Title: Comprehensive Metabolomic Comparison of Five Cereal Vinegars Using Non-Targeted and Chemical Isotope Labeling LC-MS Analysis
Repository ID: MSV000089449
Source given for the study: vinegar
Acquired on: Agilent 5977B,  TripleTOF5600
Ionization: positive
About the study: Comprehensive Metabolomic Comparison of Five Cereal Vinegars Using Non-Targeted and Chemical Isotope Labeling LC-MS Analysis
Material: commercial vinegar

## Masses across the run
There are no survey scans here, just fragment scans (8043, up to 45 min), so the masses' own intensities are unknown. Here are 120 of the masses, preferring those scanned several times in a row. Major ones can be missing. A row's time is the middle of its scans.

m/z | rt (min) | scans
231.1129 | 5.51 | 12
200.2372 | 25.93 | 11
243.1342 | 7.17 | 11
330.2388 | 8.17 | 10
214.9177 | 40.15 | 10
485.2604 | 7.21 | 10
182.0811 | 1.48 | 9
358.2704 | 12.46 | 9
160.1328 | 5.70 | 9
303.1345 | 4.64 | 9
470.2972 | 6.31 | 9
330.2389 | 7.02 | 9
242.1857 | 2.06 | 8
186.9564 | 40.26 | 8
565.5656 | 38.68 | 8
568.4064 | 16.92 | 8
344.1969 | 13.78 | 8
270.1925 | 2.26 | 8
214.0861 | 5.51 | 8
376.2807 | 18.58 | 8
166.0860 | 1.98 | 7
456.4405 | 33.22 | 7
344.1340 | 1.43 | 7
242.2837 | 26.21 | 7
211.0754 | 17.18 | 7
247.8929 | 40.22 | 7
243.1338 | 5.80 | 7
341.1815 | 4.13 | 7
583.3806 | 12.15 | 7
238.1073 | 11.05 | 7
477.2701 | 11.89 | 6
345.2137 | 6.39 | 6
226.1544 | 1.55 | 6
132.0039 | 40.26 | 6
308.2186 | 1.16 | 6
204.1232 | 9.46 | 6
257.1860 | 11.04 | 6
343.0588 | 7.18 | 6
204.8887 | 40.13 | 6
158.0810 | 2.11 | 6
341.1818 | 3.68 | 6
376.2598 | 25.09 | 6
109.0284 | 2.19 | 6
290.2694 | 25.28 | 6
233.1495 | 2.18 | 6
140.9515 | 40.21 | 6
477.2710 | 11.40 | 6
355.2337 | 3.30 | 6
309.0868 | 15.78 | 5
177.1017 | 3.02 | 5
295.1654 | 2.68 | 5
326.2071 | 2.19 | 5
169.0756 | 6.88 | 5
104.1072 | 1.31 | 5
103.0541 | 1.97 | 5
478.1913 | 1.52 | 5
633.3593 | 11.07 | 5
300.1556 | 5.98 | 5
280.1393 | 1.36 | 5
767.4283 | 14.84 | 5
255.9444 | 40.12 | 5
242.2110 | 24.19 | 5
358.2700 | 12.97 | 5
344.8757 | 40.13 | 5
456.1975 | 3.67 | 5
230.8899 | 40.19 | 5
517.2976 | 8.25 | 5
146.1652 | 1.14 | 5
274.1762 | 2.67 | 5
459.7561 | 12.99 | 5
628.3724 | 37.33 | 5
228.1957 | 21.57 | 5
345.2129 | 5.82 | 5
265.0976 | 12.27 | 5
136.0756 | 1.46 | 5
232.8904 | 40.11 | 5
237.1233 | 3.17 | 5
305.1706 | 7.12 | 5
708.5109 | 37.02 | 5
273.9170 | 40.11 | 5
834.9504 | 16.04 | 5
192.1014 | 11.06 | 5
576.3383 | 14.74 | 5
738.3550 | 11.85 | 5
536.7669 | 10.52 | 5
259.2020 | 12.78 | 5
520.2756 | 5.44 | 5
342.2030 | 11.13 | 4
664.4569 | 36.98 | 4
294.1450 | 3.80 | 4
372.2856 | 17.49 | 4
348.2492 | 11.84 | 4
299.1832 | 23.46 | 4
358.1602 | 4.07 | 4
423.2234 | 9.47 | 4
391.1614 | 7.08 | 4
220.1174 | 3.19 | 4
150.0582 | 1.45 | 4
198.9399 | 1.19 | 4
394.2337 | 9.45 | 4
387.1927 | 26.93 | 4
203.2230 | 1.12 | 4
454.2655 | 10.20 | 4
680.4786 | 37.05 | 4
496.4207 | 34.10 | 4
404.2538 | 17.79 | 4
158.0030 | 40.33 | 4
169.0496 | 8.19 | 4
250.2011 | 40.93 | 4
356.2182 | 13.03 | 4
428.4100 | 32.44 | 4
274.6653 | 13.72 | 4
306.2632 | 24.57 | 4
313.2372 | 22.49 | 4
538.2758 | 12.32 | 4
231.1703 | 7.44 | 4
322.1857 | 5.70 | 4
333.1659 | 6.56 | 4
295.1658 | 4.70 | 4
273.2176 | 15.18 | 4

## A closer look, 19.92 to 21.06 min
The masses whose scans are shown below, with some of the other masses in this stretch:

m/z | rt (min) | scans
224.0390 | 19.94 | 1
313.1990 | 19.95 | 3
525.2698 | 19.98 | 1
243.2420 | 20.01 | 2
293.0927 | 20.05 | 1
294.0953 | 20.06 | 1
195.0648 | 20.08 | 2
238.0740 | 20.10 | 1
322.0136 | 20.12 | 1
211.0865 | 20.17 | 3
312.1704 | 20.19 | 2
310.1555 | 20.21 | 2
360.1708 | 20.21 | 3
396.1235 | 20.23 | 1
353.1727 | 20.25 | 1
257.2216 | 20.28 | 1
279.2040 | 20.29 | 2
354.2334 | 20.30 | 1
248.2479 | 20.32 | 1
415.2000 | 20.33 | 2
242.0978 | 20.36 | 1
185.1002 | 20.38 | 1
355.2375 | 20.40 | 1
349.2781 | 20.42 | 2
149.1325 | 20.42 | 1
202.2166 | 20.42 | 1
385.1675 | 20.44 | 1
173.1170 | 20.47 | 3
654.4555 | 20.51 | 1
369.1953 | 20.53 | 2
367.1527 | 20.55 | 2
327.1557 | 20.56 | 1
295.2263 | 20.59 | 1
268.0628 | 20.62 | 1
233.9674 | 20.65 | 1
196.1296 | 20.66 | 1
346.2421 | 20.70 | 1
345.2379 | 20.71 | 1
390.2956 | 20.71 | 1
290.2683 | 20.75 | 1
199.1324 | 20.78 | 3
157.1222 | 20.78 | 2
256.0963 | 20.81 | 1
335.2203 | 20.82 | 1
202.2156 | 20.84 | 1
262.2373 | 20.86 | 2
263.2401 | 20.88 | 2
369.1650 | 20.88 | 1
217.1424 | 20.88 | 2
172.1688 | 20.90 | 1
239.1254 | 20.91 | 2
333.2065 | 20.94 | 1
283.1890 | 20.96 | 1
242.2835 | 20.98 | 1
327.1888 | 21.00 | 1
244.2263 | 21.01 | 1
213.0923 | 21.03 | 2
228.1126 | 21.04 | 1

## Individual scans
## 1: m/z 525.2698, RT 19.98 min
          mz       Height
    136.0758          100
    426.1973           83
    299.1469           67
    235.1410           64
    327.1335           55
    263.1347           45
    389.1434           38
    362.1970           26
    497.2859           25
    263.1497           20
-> Tentative composition C28H37N4O6+. Estimated probability 0.86.

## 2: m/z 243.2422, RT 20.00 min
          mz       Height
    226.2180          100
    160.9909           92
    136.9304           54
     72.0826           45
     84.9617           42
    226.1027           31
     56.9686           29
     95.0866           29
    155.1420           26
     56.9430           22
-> Tentative composition C14H31N2O+. This scan alone may not settle the call. Some main peaks are unassigned, so the spectrum may be mixed.

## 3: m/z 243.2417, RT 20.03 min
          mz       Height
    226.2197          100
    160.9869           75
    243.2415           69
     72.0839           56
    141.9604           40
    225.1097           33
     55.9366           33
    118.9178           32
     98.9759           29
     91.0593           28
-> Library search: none. No confident formula.

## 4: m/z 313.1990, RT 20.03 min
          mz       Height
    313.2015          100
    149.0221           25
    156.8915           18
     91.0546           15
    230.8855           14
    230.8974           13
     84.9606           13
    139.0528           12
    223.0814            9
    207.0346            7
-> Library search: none. No confident formula. Small ions: 91.0546 C7H7+.

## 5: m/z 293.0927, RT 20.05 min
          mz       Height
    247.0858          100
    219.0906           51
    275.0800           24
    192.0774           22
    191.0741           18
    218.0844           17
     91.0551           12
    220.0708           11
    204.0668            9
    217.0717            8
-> Likely formula C17H12N2O3 ([M+H]+, ion C17H13N2O3+). Estimated probability 0.91.
Candidates for C17H12N2O3 [M+H]+, with the chance of each: O=C(O)Cc1c2ccccc2n2c1[nH]c(=O)c1ccccc12: 34%; Cc1ccc(-c2nc(C(=O)O)cc3c2[nH]c2ccccc23)o1 (in silico): 3%; other: 63%

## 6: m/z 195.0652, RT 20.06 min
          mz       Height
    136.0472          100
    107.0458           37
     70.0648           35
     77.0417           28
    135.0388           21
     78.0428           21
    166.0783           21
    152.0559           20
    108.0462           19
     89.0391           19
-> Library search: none. No confident formula. Small ions: 89.0391 C7H5+.

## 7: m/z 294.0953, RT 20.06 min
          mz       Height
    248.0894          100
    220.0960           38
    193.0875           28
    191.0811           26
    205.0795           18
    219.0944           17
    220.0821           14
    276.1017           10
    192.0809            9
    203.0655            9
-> The ion is C17H13N2O3+. The selected precursor is its M+1 isotope peak.

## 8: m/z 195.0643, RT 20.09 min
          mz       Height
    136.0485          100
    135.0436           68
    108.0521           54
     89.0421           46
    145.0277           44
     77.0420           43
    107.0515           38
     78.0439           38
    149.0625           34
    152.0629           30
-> Likely formula C10H10O4 ([M+H]+, ion C10H11O4+). Some main peaks are unassigned, so the spectrum may be mixed.

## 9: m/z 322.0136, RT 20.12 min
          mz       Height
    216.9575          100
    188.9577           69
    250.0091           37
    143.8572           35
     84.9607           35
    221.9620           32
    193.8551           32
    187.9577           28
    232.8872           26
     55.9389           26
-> Reads as inorganic or metal-containing ion. Estimated probability 0.65.

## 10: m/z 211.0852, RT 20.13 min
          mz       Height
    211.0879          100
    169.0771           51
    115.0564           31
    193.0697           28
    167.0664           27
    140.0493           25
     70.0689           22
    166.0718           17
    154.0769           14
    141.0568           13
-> The ion is C13H11N2O+. This scan alone may not settle the call.

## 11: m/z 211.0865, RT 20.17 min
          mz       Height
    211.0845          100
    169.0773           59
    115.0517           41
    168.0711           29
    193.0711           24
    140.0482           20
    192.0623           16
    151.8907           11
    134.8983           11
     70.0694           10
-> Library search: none. No confident formula. Mass differences fit C2H2O to 169.0773.

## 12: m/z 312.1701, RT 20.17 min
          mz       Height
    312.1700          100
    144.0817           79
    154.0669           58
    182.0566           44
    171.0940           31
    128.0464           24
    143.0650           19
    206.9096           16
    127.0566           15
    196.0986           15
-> Tentative composition C18H22N3O2+. This scan alone may not settle the call.

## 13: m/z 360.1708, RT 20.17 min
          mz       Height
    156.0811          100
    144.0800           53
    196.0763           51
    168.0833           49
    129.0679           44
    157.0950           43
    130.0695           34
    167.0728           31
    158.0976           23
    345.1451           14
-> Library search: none. No confident formula. Small ions: 158.0976 C11H12N+, 156.0811 C11H10N+.

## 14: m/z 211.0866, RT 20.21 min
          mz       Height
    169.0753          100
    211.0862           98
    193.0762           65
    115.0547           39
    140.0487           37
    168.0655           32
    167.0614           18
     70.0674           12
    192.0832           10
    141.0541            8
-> Likely formula C13H10N2O ([M+H]+, ion C13H11N2O+). This scan alone may not settle the call. Estimated probability 0.83.

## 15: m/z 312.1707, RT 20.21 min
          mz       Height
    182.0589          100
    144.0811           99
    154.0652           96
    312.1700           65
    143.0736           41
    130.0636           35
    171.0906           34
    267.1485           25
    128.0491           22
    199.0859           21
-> The ion is C18H22N3O2+. Estimated probability 1.00.

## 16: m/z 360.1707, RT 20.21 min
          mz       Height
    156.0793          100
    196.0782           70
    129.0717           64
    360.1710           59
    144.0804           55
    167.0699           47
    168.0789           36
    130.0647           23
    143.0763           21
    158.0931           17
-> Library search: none. No confident formula. Small ions: 144.0804 C10H10N+, 130.0647 C9H8N+.

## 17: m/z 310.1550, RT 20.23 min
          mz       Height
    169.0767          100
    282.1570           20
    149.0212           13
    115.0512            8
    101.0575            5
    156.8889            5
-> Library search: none. Formula candidates: C18H20N3O2+, score 0.33.

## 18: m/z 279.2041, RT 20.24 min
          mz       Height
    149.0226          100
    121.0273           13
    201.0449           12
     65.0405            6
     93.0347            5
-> The ion is C14H28N2NaO2+. This ion alone may not settle the call.

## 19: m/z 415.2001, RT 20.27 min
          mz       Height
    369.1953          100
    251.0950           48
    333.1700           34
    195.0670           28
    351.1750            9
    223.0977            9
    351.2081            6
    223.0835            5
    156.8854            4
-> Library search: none. Formula candidates: C18H31N4O5S+, score 0.32. Mass differences fit CH2O2 to 369.1953.

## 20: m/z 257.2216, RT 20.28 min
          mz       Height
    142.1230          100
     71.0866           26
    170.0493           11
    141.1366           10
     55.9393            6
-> Tentative composition C14H29N2O2+. Estimated probability 0.52.
Candidates for C14H28N2O2 [M+H]+, with the chance of each: N-[2-(hexanoylamino)ethyl]hexanamide, CCCCCC(=O)NCCNC(=O)CCCCC: 42%; other: 58%

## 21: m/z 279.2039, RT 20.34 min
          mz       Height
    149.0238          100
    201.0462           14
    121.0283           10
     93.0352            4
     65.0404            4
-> The ion is C14H28N2NaO2+. This ion alone may not settle the call.

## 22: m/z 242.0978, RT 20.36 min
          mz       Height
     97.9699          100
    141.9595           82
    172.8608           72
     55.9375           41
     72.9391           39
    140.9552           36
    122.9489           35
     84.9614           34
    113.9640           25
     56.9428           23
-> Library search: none. No confident formula.

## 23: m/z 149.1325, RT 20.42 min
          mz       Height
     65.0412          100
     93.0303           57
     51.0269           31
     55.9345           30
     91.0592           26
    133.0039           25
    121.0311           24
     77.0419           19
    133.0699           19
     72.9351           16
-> Tentative composition C11H17+. The call may need more than this one scan. Some main peaks are unassigned, so the spectrum may be mixed.

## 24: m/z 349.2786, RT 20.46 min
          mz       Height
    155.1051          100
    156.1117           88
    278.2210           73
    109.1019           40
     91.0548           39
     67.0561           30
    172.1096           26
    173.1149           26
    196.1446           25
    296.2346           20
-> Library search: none. No confident formula. Small ions: 109.1019 C8H13+, 91.0548 C7H7+.

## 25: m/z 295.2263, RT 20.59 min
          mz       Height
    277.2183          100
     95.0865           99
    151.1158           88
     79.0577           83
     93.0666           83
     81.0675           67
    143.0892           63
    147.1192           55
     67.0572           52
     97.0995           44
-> The ion is C18H31O3+. Some main peaks are unassigned, so the spectrum may be mixed.

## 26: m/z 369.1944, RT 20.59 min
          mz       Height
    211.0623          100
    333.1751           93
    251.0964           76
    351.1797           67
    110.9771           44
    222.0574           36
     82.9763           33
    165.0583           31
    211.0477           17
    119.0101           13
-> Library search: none. No confident formula. Mass differences fit 2 H2O to 333.1751.

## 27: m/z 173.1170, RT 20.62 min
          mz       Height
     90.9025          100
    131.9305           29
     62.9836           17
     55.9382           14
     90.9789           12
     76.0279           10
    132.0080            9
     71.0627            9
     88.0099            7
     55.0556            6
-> Tentative composition C9H17O3+. This ion alone may not settle the call. Some main peaks are unassigned, so the spectrum may be mixed.

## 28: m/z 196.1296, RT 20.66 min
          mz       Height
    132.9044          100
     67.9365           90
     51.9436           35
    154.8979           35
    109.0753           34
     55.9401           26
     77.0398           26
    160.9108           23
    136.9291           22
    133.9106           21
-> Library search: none. No confident formula.

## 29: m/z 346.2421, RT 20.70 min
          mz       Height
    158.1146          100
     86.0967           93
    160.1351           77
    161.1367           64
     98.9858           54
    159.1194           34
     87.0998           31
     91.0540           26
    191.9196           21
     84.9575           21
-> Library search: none. No confident formula. Small ions: 91.0540 C7H7+, 86.0967 C5H12N+.

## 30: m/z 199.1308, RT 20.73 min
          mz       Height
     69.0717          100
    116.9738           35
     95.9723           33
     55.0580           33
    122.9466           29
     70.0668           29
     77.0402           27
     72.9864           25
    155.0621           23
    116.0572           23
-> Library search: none. No confident formula.

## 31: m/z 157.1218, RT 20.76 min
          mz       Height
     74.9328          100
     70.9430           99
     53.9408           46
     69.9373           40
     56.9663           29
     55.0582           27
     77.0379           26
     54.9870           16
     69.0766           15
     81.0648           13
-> Likely formula C9H16O2 ([M+H]+, ion C9H17O2+). Some main peaks are unassigned, so the spectrum may be mixed.

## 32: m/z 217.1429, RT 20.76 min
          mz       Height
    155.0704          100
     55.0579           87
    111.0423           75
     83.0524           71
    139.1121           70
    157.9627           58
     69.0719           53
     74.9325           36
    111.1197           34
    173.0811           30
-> Tentative composition C11H21O4+. Some main peaks are unassigned, so the spectrum may be mixed.

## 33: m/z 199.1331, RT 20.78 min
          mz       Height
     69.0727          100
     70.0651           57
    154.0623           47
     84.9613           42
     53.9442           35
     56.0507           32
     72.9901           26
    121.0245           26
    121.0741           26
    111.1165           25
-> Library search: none. No confident formula. Small ions: 111.1165 C8H15+.

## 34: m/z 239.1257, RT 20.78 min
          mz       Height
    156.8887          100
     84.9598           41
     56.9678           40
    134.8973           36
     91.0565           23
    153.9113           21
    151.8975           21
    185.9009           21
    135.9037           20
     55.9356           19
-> Tentative composition C11H20NaO4+. This ion alone may not settle the call. Some main peaks are unassigned, so the spectrum may be mixed.

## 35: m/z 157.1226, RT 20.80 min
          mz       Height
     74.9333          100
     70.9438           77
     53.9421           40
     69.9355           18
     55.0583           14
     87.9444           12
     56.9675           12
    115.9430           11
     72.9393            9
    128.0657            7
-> Likely formula C9H16O2 ([M+H]+, ion C9H17O2+). Some main peaks are unassigned, so the spectrum may be mixed.

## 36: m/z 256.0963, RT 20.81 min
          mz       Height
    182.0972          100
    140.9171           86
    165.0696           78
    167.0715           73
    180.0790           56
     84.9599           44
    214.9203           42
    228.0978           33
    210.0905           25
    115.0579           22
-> Likely formula C15H13NO3 ([M+H]+, ion C15H14NO3+).

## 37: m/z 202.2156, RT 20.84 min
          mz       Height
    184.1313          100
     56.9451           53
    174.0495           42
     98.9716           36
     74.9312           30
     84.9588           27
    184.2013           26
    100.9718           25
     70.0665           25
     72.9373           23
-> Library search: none. No confident formula.

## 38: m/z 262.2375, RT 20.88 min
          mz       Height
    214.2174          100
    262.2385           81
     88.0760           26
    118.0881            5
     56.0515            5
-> Likely formula C14H31NO3 ([M+H]+, ion C14H32NO3+). This scan alone may not settle the call. Estimated probability 0.76.
Candidates for C14H31NO3 [M+H]+, with the chance of each: N,N-bis(2-hydroxyethyl)decan-1-amine oxide, CCCCCCCCCC[N+]([O-])(CCO)CCO: 31%; other: 69%

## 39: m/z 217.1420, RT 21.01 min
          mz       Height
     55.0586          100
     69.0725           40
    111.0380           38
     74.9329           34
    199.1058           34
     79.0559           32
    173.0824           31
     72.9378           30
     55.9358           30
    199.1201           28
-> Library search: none. No confident formula.

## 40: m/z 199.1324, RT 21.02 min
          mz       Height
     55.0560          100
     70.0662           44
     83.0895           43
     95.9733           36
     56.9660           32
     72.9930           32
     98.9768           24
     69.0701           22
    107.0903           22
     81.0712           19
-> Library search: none. No confident formula. Small ions: 72.9930 C2HO3+, 69.0701 C5H9+.

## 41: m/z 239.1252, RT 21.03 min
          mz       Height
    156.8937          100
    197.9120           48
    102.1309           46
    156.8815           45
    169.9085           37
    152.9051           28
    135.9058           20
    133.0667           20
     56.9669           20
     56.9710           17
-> The ion is C11H20NaO4+. This ion alone may not settle the call. Some main peaks are unassigned, so the spectrum may be mixed.

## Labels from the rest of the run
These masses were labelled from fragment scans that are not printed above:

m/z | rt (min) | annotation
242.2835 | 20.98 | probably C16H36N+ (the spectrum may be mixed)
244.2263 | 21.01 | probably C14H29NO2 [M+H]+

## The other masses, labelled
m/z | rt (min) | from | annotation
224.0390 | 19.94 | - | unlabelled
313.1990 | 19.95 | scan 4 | unlabelled
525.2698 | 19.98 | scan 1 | tentatively C28H37N4O6+
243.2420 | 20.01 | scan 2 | tentatively C14H31N2O+ (the spectrum may be mixed)
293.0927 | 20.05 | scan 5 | probably C17H12N2O3 [M+H]+
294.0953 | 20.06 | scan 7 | perhaps an isotope peak of C17H13N2O3+
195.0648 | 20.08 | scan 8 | probably C10H10O4 [M+H]+ (the spectrum may be mixed)
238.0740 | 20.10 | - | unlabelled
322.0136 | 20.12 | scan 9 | probably an inorganic or metal-containing ion
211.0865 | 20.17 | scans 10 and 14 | probably C13H10N2O [M+H]+
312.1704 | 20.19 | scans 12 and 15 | tentatively C18H22N3O2+
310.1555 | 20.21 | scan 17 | unlabelled
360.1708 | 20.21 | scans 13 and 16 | unlabelled
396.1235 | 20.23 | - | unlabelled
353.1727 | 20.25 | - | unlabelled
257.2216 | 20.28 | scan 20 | tentatively C14H29N2O2+
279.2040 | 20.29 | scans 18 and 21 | probably C14H28N2NaO2+
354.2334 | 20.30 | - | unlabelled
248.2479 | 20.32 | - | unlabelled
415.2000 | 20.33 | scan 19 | unlabelled
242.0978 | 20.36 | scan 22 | unlabelled
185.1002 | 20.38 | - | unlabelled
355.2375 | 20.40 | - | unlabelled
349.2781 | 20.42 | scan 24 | unlabelled
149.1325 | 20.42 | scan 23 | tentatively C11H17+ (the spectrum may be mixed)
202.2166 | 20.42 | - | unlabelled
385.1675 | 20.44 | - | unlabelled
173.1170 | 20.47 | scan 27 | tentatively C9H17O3+ (the spectrum may be mixed)
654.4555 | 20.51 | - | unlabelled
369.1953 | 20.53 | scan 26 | unlabelled
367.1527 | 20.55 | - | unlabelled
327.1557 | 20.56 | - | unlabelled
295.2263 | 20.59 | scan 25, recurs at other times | probably C18H31O3+ (the spectrum may be mixed) (perhaps background, or a peak's tail)
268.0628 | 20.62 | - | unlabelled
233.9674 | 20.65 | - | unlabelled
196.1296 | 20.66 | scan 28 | unlabelled
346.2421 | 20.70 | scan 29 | unlabelled
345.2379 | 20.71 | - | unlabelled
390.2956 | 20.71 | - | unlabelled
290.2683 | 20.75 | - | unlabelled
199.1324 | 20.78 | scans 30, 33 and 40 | unlabelled
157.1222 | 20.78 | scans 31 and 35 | probably C9H16O2 [M+H]+ (the spectrum may be mixed)
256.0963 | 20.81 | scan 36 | probably C15H13NO3 [M+H]+
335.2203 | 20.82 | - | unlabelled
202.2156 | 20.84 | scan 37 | unlabelled
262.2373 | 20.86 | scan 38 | probably C14H31NO3 [M+H]+
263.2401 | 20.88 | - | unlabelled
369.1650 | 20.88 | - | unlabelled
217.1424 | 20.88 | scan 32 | tentatively C11H21O4+ (the spectrum may be mixed)
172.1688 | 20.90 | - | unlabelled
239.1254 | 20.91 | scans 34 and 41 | tentatively C11H20NaO4+ (the spectrum may be mixed)
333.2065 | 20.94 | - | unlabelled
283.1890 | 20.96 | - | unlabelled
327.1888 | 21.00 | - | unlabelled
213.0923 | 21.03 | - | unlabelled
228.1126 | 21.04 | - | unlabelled